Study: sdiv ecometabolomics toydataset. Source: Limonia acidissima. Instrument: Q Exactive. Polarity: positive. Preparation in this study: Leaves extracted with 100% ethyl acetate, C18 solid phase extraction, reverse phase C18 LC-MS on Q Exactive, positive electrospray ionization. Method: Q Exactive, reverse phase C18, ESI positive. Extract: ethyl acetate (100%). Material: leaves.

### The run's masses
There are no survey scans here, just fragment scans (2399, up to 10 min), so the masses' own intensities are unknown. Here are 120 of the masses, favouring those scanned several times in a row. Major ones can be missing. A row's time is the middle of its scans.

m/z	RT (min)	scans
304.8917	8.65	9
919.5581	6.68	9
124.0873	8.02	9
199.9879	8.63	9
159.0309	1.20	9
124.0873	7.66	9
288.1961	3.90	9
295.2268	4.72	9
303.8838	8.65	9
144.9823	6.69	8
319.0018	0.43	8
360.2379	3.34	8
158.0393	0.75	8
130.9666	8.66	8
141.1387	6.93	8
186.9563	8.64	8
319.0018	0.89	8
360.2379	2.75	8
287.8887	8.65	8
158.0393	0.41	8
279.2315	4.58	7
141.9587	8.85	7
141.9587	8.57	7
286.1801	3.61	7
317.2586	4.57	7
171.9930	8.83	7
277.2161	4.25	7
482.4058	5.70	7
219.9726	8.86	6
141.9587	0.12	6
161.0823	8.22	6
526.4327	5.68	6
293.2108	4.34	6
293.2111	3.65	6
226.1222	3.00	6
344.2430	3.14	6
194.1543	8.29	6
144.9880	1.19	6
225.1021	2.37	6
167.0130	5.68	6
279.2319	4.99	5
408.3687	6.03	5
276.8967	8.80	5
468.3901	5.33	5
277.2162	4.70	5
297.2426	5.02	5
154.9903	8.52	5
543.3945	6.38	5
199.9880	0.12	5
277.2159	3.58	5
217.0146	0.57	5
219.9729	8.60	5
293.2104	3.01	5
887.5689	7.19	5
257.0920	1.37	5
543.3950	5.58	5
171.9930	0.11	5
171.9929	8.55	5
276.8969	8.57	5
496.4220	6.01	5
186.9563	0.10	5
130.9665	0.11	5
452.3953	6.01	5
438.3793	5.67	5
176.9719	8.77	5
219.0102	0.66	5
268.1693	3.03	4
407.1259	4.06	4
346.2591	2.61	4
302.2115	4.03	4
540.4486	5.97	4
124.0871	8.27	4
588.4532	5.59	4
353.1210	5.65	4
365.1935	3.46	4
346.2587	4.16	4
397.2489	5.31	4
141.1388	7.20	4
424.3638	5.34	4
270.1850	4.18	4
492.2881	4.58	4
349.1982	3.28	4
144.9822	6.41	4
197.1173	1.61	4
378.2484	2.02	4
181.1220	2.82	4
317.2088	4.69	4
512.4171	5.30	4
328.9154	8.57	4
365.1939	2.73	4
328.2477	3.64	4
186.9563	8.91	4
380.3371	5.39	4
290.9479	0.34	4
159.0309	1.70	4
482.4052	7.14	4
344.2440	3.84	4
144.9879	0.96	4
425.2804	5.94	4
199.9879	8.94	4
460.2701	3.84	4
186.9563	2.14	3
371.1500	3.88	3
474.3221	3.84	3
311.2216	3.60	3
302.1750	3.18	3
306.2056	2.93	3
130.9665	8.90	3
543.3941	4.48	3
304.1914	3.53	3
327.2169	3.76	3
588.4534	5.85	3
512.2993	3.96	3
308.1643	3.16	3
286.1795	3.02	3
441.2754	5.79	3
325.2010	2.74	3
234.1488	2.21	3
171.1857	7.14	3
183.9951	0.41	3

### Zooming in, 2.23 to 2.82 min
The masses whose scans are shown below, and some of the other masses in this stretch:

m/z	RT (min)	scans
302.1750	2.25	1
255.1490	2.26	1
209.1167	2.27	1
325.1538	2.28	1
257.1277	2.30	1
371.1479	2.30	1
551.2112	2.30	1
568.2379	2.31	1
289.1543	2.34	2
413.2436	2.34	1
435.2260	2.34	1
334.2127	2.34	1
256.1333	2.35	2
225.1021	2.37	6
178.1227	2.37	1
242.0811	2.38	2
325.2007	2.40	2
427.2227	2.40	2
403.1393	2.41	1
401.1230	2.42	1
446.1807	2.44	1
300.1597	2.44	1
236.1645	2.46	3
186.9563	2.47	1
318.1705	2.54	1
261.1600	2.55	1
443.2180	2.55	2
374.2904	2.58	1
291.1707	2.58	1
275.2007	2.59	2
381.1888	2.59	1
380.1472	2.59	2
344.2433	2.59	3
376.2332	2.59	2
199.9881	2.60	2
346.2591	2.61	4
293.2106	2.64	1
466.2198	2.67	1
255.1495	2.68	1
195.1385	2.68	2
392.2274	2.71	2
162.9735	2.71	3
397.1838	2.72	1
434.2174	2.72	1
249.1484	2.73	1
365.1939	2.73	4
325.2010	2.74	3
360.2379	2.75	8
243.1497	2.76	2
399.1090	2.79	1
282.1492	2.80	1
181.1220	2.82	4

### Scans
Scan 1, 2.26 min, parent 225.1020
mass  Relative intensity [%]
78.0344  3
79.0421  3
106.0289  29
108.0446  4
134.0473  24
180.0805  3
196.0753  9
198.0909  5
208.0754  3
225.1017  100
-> The ion is C14H13N2O+.
Peak formulas, by exact mass:
- 78.0344 = C5H4N+
- 79.0421 = C5H5N+•
- 106.0289 = C6H4NO+
- 108.0446 = C6H6NO+
- 134.0473 = C7H6N2O+•
- 180.0805 = C13H10N+ (loss of CH3NO)
- 196.0753 = C13H10NO+ (loss of CH3N)
- 198.0909 = C13H12NO+ (loss of HCN)
- 208.0754 = C14H10NO+ (loss of NH3)
- 225.1017 = C14H13N2O+ (precursor)

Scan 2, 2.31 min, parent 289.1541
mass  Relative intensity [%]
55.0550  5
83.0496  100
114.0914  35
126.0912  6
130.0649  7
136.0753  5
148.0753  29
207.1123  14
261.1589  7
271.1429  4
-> Precursor ion composition C16H21N2O3+; no structure assigned.
Peak formulas, by exact mass:
- 55.0550 = C4H7+
- 83.0496 = C5H7O+
- 114.0914 = C6H12NO+
- 126.0912 = C7H12NO+
- 130.0649 = C9H8N+
- 136.0753 = C8H10NO+
- 148.0753 = C9H10NO+
- 207.1123 = C11H15N2O2+ (loss of C5H6O)
- 261.1589 = C15H21N2O2+ (loss of CO)

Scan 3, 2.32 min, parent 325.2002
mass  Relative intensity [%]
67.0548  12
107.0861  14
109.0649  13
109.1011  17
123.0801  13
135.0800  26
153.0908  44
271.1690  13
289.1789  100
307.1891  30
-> The ion is C18H29O5+.
Peak formulas, by exact mass:
- 67.0548 = C5H7+
- 107.0861 = C8H11+
- 109.0649 = C7H9O+
- 109.1011 = C8H13+
- 123.0801 = C8H11O+
- 135.0800 = C9H11O+
- 153.0908 = C9H13O2+
- 271.1690 = C18H23O2+ (loss of 3 H2O)
- 289.1789 = C18H25O3+ (loss of 2 H2O)

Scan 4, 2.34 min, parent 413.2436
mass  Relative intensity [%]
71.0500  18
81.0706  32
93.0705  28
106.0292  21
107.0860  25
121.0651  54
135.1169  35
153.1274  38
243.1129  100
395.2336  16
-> C24H33N2O4+; most likely C24H32N2O4 as [M+H]+. No structure assigned. Likely class: Pyridines and derivatives.
Peak formulas, by exact mass:
- 71.0500 = C4H7O+
- 81.0706 = C6H9+
- 93.0705 = C7H9+
- 106.0292 = C6H4NO+
- 107.0860 = C8H11+
- 121.0651 = C8H9O+
- 135.1169 = C10H15+
- 153.1274 = C10H17O+
- 243.1129 = C14H15N2O2+
- 395.2336 = C24H31N2O3+ (loss of H2O)
Possible structures for C24H32N2O4 [M+H]+ (probability):
- CC(=CCOc1ccc(CCNC(=O)c2cccnc2)cc1)CCC(O)C(C)(C)O (in silico): 0.21
- something else: 0.79

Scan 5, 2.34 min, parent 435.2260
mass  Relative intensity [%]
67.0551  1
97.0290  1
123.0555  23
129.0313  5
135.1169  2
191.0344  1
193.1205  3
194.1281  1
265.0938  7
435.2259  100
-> Appears at about the same time as scan 4, and together they fit one molecule, C24H32N2O4, as [M+H]+ there and [M+Na]+ here. That would make the ion C24H32N2NaO4+.
Peak formulas, by exact mass:
- 67.0551 = C5H7+
- 97.0290 = C5H5O2+
- 123.0555 = C6H7N2O+
- 129.0313 = C7H6NaO+
- 135.1169 = C10H15+
- 191.0344 = C10H7O4+
- 193.1205 = C10H18NaO2+
- 265.0938 = C14H14N2NaO2+
- 435.2259 = C24H32N2NaO4+ (precursor)

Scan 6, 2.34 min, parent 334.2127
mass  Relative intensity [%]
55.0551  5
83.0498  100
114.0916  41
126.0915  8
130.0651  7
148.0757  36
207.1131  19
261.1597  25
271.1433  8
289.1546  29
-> Losses from the precursor: C2H7N to 289.1546. Formula candidates: C18H28N3O3+, score 0.66. Top candidate: [M+H]+ of C18H27N3O3. Assuming C18H28N3O3+: peaks explained: 289.1546 C16H21N2O3+, 271.1433 C16H19N2O2+, 261.1597 C15H21N2O2+, 207.1131 C11H15N2O2+, 148.0757 C9H10NO+, 130.0651 C9H8N+, 126.0915 C7H12NO+, 114.0916 C6H12NO+, 83.0498 C5H7O+, 55.0551 C4H7+.

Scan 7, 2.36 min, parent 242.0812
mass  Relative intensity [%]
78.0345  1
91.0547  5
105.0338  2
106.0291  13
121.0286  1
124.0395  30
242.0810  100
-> Tentatively phenacyl pyridine-3-carboxylate, O=C(COC(=O)c1cccnc1)c1ccccc1 or a related isomer (C14H11NO3, [M+H]+). Likely class: Organooxygen compounds.
Peak formulas, by exact mass:
- 78.0345 = C5H4N+
- 91.0547 = C7H7+
- 105.0338 = C7H5O+
- 106.0291 = C6H4NO+
- 121.0286 = C7H5O2+
- 124.0395 = C6H6NO2+
- 242.0810 = C14H12NO3+ (precursor)
Possible structures for C14H11NO3 [M+H]+ (probability):
- phenacyl pyridine-3-carboxylate, O=C(COC(=O)c1cccnc1)c1ccccc1: 0.41
- something else: 0.59

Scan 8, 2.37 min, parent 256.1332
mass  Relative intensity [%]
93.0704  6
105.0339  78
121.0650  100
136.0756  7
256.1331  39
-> The ion is C16H18NO2+. Likely class: Benzene and substituted derivatives.
Peak formulas, by exact mass:
- 93.0704 = C7H9+
- 105.0339 = C7H5O+
- 121.0650 = C8H9O+
- 136.0756 = C8H10NO+
- 256.1331 = C16H18NO2+ (precursor)

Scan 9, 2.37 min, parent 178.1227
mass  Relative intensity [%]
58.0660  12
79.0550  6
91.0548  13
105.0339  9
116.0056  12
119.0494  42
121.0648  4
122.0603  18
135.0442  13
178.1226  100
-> C11H16NO+; most likely C11H15NO as [M+H]+. No structure assigned.
Peak formulas, by exact mass:
- 58.0660 = C3H8N+
- 79.0550 = C6H7+ (loss of C5H9NO)
- 91.0548 = C7H7+ (loss of C4H9NO)
- 105.0339 = C7H5O+ (loss of C4H11N)
- 119.0494 = C8H7O+ (loss of C3H9N)
- 121.0648 = C8H9O+ (loss of C3H7N)
- 122.0603 = C7H8NO+ (loss of C4H8)
- 178.1226 = C11H16NO+ (precursor)

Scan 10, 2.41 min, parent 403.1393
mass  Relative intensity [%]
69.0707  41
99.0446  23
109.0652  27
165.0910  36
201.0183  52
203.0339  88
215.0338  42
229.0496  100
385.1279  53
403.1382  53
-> Best ion formula, uncertain: C21H23O8+.
Peak formulas, by exact mass:
- 69.0707 = C5H9+
- 99.0446 = C5H7O2+
- 109.0652 = C7H9O+
- 165.0910 = C10H13O2+
- 203.0339 = C11H7O4+
- 215.0338 = C12H7O4+
- 229.0496 = C13H9O4+
- 385.1279 = C21H21O7+ (loss of H2O)
- 403.1382 = C21H23O8+ (precursor)

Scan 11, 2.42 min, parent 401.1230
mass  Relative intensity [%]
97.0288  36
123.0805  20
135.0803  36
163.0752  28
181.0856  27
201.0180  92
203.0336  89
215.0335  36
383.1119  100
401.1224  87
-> C21H21O8+; most likely C21H20O8 as [M+H]+. No structure assigned.
Peak formulas, by exact mass:
- 97.0288 = C5H5O2+
- 123.0805 = C8H11O+
- 135.0803 = C9H11O+
- 163.0752 = C10H11O2+
- 181.0856 = C10H13O3+
- 203.0336 = C11H7O4+
- 215.0335 = C12H7O4+
- 383.1119 = C21H19O7+ (loss of H2O)
- 401.1224 = C21H21O8+ (precursor)

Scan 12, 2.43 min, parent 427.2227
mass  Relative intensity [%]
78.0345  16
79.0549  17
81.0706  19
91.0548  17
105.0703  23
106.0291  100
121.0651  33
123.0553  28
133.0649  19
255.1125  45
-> Best ion formula, uncertain: C24H31N2O5+.
Peak formulas, by exact mass:
- 78.0345 = C5H4N+
- 79.0549 = C6H7+
- 81.0706 = C6H9+
- 91.0548 = C7H7+
- 105.0703 = C8H9+
- 106.0291 = C6H4NO+
- 121.0651 = C8H9O+
- 123.0553 = C6H7N2O+
- 133.0649 = C9H9O+
- 255.1125 = C15H15N2O2+

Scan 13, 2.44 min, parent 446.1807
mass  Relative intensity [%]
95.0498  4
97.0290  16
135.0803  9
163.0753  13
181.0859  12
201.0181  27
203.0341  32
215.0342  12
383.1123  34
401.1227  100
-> C23H28NO8+; most likely C23H24O8 as [M+NH4]+. No structure assigned.
Peak formulas, by exact mass:
- 95.0498 = C6H7O+
- 97.0290 = C5H5O2+
- 135.0803 = C9H11O+
- 163.0753 = C10H11O2+
- 181.0859 = C10H13O3+
- 203.0341 = C11H7O4+
- 215.0342 = C12H7O4+
- 383.1123 = C21H19O7+
- 401.1227 = C21H21O8+ (loss of C2H7N)
Possible structures for C23H24O8 [M+NH4]+ (probability):
- CCOC(C)(CC1C=C(C)C(=O)O1)C(O)COc1c2ccoc2cc2oc(=O)ccc12 (in silico): 0.20
- something else: 0.80

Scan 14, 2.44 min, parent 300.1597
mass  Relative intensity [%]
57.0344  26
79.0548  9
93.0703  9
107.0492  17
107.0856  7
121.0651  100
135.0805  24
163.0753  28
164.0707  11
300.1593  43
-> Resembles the [M+H]+ spectrum of FA 10:3 amide of tyramine (m/z 286.1802); the precursor differs by +O -H2. (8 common, 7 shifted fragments) Formula C18H21NO3, [M+H]+. The link is tentative.
Peak formulas, by exact mass:
- 79.0548 = C6H7+
- 93.0703 = C7H9+
- 107.0492 = C7H7O+
- 107.0856 = C8H11+
- 121.0651 = C8H9O+
- 135.0805 = C9H11O+
- 163.0753 = C10H11O2+
- 164.0707 = C9H10NO2+
- 300.1593 = C18H22NO3+ (precursor)

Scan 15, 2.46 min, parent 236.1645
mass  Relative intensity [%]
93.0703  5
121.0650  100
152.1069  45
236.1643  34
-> C14H22NO2+; most likely C14H21NO2 as [M+H]+. No structure assigned. Likely class: Phenols.
Peak formulas, by exact mass:
- 93.0703 = C7H9+
- 121.0650 = C8H9O+
- 152.1069 = C9H14NO+ (loss of C5H8O)
- 236.1643 = C14H22NO2+ (precursor)

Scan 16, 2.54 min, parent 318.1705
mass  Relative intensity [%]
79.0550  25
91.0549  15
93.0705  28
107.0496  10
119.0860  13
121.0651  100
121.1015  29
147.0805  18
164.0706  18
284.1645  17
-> The ion is C18H24NO4+.
Peak formulas, by exact mass:
- 79.0550 = C6H7+
- 91.0549 = C7H7+
- 93.0705 = C7H9+
- 107.0496 = C7H7O+
- 119.0860 = C9H11+
- 121.0651 = C8H9O+
- 121.1015 = C9H13+
- 147.0805 = C10H11O+
- 164.0706 = C9H10NO2+

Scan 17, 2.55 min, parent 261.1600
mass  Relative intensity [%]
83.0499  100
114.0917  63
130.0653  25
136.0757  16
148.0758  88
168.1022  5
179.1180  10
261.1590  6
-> Best ion formula, uncertain: C15H21N2O2+.
Peak formulas, by exact mass:
- 83.0499 = C5H7O+
- 114.0917 = C6H12NO+
- 130.0653 = C9H8N+
- 136.0757 = C8H10NO+
- 148.0758 = C9H10NO+
- 168.1022 = C9H14NO2+ (loss of C6H7N)
- 179.1180 = C10H15N2O+ (loss of C5H6O)
- 261.1590 = C15H21N2O2+ (precursor)

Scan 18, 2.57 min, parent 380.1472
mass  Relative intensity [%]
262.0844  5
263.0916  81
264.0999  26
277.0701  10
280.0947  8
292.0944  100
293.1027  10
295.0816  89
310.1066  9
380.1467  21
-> Best ion formula, uncertain: C20H23NNaO5+.
Peak formulas, by exact mass:
- 262.0844 = C15H13NNaO2+
- 263.0916 = C14H15O5+
- 264.0999 = C15H15NNaO2+
- 277.0701 = C15H12NNaO3+•
- 280.0947 = C15H15NNaO3+
- 292.0944 = C16H15NNaO3+ (loss of C4H8O2)
- 295.0816 = C15H14NNaO4+•
- 380.1467 = C20H23NNaO5+ (precursor)

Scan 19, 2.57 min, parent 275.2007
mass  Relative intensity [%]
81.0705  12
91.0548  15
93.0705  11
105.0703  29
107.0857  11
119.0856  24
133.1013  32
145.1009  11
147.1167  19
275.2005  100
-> The ion is C18H27O2+. Likely class: Fatty Acyls.
Peak formulas, by exact mass:
- 81.0705 = C6H9+
- 91.0548 = C7H7+
- 93.0705 = C7H9+
- 105.0703 = C8H9+
- 107.0857 = C8H11+
- 119.0856 = C9H11+
- 133.1013 = C10H13+
- 145.1009 = C11H13+
- 147.1167 = C11H15+
- 275.2005 = C18H27O2+ (precursor)

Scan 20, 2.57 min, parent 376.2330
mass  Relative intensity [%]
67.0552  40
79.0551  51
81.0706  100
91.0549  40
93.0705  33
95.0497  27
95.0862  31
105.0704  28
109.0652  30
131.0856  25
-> C18H34NO7+; most likely C18H30O7 as [M+NH4]+. No structure assigned.
Peak formulas, by exact mass:
- 67.0552 = C5H7+
- 79.0551 = C6H7+
- 81.0706 = C6H9+
- 91.0549 = C7H7+
- 93.0705 = C7H9+
- 95.0497 = C6H7O+
- 95.0862 = C7H11+
- 105.0704 = C8H9+
- 109.0652 = C7H9O+
- 131.0856 = C10H11+

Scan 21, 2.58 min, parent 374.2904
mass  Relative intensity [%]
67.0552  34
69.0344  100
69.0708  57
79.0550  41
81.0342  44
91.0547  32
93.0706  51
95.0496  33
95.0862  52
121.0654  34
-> The ion is C20H40NO5+.
Peak formulas, by exact mass:
- 67.0552 = C5H7+
- 69.0344 = C4H5O+
- 69.0708 = C5H9+
- 79.0550 = C6H7+
- 81.0342 = C5H5O+
- 91.0547 = C7H7+
- 93.0706 = C7H9+
- 95.0496 = C6H7O+
- 95.0862 = C7H11+
- 121.0654 = C8H9O+

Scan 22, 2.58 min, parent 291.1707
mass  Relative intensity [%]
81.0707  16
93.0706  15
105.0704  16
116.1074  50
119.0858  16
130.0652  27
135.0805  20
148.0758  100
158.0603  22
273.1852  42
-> By mass alone: 130.0652 C9H8N+, 119.0858 C9H11+, 116.1074 C6H14NO+, 105.0704 C8H9+, 93.0706 C7H9+, 81.0707 C6H9+.

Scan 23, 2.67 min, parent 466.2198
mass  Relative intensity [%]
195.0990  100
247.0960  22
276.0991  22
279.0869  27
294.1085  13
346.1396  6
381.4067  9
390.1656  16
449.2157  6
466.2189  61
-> Formula candidates: C22H32N3O8+, score 0.11.

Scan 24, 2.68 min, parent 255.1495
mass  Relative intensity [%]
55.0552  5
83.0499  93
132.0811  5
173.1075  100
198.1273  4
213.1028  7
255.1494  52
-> C16H19N2O+; most likely C16H18N2O as [M+H]+. No structure assigned.
Peak formulas, by exact mass:
- 55.0552 = C4H7+
- 83.0499 = C5H7O+
- 132.0811 = C9H10N+
- 173.1075 = C11H13N2+ (loss of C5H6O)
- 198.1273 = C14H16N+ (loss of C2H3NO)
- 213.1028 = C13H13N2O+ (loss of C3H6)
- 255.1494 = C16H19N2O+ (precursor)
Possible structures for C16H18N2O [M+H]+ (probability):
- CC(C)=CC(=O)N(C)C=Cc1c[nH]c2ccccc12 (in silico): 0.12
- something else: 0.88

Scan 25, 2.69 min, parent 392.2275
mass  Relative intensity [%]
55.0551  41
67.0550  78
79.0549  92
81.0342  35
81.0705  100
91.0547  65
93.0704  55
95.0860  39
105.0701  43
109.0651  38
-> C18H34NO8+; most likely C18H30O8 as [M+NH4]+. No structure assigned.
Peak formulas, by exact mass:
- 55.0551 = C4H7+
- 67.0550 = C5H7+
- 79.0549 = C6H7+
- 81.0342 = C5H5O+
- 81.0705 = C6H9+
- 91.0547 = C7H7+
- 93.0704 = C7H9+
- 95.0860 = C7H11+
- 105.0701 = C8H9+
- 109.0651 = C7H9O+

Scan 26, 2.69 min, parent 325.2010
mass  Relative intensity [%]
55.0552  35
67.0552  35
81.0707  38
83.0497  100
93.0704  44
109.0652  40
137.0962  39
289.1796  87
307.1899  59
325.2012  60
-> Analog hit: FA 18:2;O3 | [M+H-H2O]+ | delta +13.9793 | +O -H2. (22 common, 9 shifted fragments) Ion formula C18H29O5+. The scaffold is a hypothesis.
Peak formulas, by exact mass:
- 55.0552 = C4H7+
- 67.0552 = C5H7+
- 81.0707 = C6H9+
- 83.0497 = C5H7O+
- 93.0704 = C7H9+
- 109.0652 = C7H9O+
- 137.0962 = C9H13O+
- 289.1796 = C18H25O3+ (loss of 2 H2O)
- 307.1899 = C18H27O4+ (loss of H2O)
- 325.2012 = C18H29O5+ (precursor)

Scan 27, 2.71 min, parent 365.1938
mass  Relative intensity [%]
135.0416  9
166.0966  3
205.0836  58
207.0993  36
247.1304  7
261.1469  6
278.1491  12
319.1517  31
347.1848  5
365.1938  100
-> C18H30NaO6+; most likely C18H30O6 as [M+Na]+. No structure assigned.
Peak formulas, by exact mass:
- 135.0416 = C6H8NaO2+
- 205.0836 = C10H14NaO3+
- 207.0993 = C10H16NaO3+
- 247.1304 = C13H20NaO3+
- 261.1469 = C14H22NaO3+
- 319.1517 = C16H24NaO5+ (loss of C2H6O)
- 347.1848 = C18H28NaO5+ (loss of H2O)
- 365.1938 = C18H30NaO6+ (precursor)

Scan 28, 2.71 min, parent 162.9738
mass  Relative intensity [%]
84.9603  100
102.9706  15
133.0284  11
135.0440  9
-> Probably not a sample metabolite as such: calcium adduct ion, CaC3H7O3S+.

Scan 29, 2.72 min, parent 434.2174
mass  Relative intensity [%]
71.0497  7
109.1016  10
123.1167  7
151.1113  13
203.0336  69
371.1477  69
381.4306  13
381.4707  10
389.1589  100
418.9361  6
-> Best ion formula, uncertain: C23H32NO7+.
Peak formulas, by exact mass:
- 71.0497 = C4H7O+
- 109.1016 = C8H13+
- 123.1167 = C9H15+
- 151.1113 = C10H15O+
- 203.0336 = C11H7O4+
- 371.1477 = C21H23O6+
- 389.1589 = C21H25O7+ (loss of C2H7N)

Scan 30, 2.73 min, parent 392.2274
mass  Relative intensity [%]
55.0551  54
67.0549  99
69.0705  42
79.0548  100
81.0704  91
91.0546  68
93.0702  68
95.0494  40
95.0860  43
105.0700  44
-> C18H34NO8+; most likely C18H30O8 as [M+NH4]+. No structure assigned.
Peak formulas, by exact mass:
- 55.0551 = C4H7+
- 67.0549 = C5H7+
- 69.0705 = C5H9+
- 79.0548 = C6H7+
- 81.0704 = C6H9+
- 91.0546 = C7H7+
- 93.0702 = C7H9+
- 95.0494 = C6H7O+
- 95.0860 = C7H11+
- 105.0700 = C8H9+

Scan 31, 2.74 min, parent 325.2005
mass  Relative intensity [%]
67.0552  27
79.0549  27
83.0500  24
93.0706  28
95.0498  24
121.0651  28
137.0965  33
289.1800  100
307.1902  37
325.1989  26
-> The ion is C18H29O5+.
Peak formulas, by exact mass:
- 67.0552 = C5H7+
- 79.0549 = C6H7+
- 83.0500 = C5H7O+
- 93.0706 = C7H9+
- 95.0498 = C6H7O+
- 121.0651 = C8H9O+
- 137.0965 = C9H13O+
- 289.1800 = C18H25O3+ (loss of 2 H2O)
- 307.1902 = C18H27O4+ (loss of H2O)
- 325.1989 = C18H29O5+ (precursor)

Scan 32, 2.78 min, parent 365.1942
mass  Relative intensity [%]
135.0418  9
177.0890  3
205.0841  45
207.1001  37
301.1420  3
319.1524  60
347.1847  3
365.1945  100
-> C18H30NaO6+; most likely C18H30O6 as [M+Na]+. No structure assigned.
Peak formulas, by exact mass:
- 135.0418 = C6H8NaO2+
- 177.0890 = C9H14NaO2+
- 205.0841 = C10H14NaO3+
- 207.1001 = C10H16NaO3+
- 319.1524 = C16H24NaO5+ (loss of C2H6O)
- 347.1847 = C18H28NaO5+ (loss of H2O)
- 365.1945 = C18H30NaO6+ (precursor)

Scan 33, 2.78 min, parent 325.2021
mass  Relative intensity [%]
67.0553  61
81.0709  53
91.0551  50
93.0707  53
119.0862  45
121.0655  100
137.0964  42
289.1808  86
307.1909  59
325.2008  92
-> The ion is C18H29O5+.
Peak formulas, by exact mass:
- 67.0553 = C5H7+
- 81.0709 = C6H9+
- 91.0551 = C7H7+
- 93.0707 = C7H9+
- 119.0862 = C9H11+
- 121.0655 = C8H9O+
- 137.0964 = C9H13O+
- 289.1808 = C18H25O3+ (loss of 2 H2O)
- 307.1909 = C18H27O4+ (loss of H2O)
- 325.2008 = C18H29O5+ (precursor)

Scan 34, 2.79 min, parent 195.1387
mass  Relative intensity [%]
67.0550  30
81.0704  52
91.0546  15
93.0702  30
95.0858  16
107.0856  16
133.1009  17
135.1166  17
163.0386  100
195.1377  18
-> The ion is C12H19O2+.
Peak formulas, by exact mass:
- 67.0550 = C5H7+
- 81.0704 = C6H9+
- 91.0546 = C7H7+
- 93.0702 = C7H9+
- 95.0858 = C7H11+
- 107.0856 = C8H11+ (loss of C4H8O2)
- 133.1009 = C10H13+ (loss of C2H6O2)
- 135.1166 = C10H15+ (loss of C2H4O2)
- 195.1377 = C12H19O2+ (precursor)

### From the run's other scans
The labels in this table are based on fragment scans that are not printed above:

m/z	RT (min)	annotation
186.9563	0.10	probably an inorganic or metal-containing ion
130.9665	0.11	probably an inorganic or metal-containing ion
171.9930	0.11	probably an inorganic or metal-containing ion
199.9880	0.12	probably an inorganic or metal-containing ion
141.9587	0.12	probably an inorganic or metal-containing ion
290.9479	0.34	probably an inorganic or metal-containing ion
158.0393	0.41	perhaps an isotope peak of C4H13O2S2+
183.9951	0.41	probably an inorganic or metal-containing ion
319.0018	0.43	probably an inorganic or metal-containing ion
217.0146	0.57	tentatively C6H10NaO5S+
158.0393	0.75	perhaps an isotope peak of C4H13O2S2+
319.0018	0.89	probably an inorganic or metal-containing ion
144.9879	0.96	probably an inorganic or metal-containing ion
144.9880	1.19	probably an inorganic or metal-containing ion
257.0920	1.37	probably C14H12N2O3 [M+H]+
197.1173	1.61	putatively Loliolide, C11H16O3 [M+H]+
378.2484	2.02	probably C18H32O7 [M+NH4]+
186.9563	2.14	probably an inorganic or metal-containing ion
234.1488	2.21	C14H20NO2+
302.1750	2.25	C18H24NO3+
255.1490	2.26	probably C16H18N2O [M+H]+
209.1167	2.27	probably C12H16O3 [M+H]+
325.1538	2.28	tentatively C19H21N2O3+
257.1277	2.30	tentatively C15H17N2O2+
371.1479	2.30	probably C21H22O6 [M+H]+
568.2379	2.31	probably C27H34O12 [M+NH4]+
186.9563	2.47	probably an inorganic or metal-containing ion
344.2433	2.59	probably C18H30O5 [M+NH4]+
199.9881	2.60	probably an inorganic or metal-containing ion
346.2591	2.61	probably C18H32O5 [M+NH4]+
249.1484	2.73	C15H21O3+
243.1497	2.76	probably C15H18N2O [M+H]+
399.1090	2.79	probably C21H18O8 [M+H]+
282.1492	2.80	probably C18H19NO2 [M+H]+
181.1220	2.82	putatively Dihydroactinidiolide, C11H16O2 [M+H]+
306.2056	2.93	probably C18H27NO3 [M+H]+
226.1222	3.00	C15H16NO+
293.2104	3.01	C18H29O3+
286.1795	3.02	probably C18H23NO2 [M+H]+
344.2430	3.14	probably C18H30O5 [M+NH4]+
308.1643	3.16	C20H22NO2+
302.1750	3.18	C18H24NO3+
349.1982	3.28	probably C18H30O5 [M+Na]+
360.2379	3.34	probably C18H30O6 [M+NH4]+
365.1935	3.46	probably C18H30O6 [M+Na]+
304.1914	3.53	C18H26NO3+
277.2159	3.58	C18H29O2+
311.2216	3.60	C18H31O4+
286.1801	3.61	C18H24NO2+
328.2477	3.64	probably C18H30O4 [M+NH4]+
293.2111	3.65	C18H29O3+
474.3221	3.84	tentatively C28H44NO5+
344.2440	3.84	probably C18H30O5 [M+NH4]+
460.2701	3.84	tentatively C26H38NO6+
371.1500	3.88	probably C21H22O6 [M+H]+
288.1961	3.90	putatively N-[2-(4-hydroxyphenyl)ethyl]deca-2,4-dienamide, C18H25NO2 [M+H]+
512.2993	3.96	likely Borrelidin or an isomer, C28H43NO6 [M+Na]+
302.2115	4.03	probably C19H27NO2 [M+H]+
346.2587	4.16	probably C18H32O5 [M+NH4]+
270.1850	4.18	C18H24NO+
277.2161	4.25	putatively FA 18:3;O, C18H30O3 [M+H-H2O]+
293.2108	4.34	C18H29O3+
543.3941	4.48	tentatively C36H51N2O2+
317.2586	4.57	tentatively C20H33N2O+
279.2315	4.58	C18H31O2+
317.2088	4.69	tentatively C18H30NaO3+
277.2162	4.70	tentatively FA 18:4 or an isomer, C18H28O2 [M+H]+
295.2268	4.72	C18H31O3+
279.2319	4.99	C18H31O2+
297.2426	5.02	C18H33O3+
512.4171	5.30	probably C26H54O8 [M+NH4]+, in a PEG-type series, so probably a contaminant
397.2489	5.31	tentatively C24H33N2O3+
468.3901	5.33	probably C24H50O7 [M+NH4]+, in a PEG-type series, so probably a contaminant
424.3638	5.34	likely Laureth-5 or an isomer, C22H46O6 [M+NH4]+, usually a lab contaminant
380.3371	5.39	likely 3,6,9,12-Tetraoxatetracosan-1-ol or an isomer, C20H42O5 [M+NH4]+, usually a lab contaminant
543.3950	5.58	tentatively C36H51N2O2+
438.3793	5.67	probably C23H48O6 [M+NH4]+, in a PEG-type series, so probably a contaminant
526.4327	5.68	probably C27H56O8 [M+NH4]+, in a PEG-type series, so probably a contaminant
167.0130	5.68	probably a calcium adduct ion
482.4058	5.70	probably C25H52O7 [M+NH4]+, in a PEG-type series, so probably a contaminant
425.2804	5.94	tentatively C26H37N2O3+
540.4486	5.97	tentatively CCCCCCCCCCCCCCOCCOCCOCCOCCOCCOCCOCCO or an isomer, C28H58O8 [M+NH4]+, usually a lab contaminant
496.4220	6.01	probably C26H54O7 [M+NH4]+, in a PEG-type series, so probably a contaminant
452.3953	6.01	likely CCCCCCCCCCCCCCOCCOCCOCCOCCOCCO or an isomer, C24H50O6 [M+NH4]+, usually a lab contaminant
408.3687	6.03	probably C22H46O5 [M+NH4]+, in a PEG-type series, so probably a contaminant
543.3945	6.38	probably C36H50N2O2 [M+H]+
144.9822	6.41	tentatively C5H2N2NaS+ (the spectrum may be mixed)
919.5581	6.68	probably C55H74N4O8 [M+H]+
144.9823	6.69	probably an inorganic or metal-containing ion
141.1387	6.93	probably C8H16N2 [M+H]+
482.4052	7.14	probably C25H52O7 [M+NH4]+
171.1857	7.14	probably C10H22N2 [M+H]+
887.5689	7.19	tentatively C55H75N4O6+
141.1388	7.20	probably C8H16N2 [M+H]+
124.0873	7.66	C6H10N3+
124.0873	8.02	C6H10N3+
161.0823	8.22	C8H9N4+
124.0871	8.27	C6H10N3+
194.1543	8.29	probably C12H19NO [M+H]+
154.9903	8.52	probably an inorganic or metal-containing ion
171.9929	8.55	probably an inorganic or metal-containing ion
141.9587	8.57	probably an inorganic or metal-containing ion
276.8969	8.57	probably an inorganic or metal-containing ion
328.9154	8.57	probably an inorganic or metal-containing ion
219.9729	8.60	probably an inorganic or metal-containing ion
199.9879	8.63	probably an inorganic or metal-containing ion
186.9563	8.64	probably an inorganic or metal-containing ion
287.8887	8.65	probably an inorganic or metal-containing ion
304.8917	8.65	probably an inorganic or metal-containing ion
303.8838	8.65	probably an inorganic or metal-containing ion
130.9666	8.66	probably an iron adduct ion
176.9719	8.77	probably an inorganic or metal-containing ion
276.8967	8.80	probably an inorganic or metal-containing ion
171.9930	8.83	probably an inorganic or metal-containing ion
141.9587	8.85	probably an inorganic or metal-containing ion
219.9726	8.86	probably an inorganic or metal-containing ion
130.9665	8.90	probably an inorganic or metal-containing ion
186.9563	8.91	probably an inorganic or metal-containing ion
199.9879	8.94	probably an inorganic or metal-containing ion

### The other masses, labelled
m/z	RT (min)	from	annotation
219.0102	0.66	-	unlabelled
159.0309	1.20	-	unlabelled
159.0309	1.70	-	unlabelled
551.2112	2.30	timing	probably [M+H]+ of the molecule that gives 568.2379 (C27H34O12)
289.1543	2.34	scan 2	C16H21N2O3+
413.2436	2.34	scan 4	probably C24H32N2O4 [M+H]+
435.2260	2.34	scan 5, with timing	probably [M+Na]+ of the molecule that gives 413.2436 (C24H32N2O4)
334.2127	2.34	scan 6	unlabelled
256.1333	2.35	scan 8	C16H18NO2+
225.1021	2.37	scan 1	C14H13N2O+
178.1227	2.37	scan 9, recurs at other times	probably C11H15NO [M+H]+ (perhaps background, or a peak's tail)
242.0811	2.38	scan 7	tentatively phenacyl pyridine-3-carboxylate or an isomer, C14H11NO3 [M+H]+
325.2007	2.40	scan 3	C18H29O5+
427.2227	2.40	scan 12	tentatively C24H31N2O5+
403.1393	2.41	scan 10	tentatively C21H23O8+
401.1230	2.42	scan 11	probably C21H20O8 [M+H]+
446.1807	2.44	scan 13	probably C23H24O8 [M+NH4]+
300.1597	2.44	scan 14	probably C18H21NO3 [M+H]+
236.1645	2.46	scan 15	probably C14H21NO2 [M+H]+
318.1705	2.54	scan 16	C18H24NO4+
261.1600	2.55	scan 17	tentatively C15H21N2O2+
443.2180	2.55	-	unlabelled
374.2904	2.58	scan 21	C20H40NO5+
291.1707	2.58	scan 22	unlabelled
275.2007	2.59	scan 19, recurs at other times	C18H27O2+ (perhaps background, or a peak's tail)
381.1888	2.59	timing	probably [M+Na]+ of the molecule that gives 376.2332 (C18H30O7)
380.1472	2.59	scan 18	tentatively C20H23NNaO5+
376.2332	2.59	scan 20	probably C18H30O7 [M+NH4]+
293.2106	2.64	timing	probably [M+H-2H2O]+ of the molecule that gives 346.2591 (C18H32O5)
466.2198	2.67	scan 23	unlabelled
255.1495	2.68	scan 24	probably C16H18N2O [M+H]+
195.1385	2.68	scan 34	C12H19O2+
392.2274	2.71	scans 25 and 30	probably C18H30O8 [M+NH4]+
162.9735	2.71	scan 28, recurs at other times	probably a calcium adduct ion (perhaps background, or a peak's tail)
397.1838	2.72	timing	probably [M+Na]+ of the molecule that gives 392.2274 (C18H30O8)
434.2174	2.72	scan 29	tentatively C23H32NO7+
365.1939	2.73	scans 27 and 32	probably C18H30O6 [M+Na]+
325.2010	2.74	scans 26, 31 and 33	C18H29O5+
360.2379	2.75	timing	probably [M+NH4]+ of the molecule that gives 365.1939 (C18H30O6)
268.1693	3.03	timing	probably [M+H-H2O]+ of the molecule that gives 286.1795 (C18H23NO2)
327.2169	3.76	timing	probably [M+H]+ of the molecule that gives 344.2440 (C18H30O5)
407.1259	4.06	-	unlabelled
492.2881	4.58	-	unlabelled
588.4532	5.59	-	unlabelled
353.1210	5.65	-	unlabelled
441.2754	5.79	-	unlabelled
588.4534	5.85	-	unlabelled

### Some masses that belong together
- At 2.31 min, 2 masses probably come from one molecule, C27H34O12: 568.2379 [M+NH4]+ and 551.2112 [M+H]+.
- At 2.34 min, 2 masses probably come from one molecule, C24H32N2O4: 413.2436 [M+H]+ and 435.2260 [M+Na]+.
- At 2.59 min, 2 masses probably come from one molecule, C18H30O7: 376.2332 [M+NH4]+ and 381.1888 [M+Na]+.
- At 2.61 min, 2 masses probably come from one molecule, C18H32O5: 346.2591 [M+NH4]+ and 293.2106 [M+H-2H2O]+.
- At 2.71 min, 2 masses probably come from one molecule, C18H30O8: 392.2274 [M+NH4]+ and 397.1838 [M+Na]+.
- At 2.73 min, 2 masses probably come from one molecule, C18H30O6: 365.1939 [M+Na]+ and 360.2379 [M+NH4]+.
- At 3.02 min, 2 masses probably come from one molecule, C18H23NO2: 286.1795 [M+H]+ and 268.1693 [M+H-H2O]+.
- At 3.84 min, 2 masses probably come from one molecule, C18H30O5: 344.2440 [M+NH4]+ and 327.2169 [M+H]+.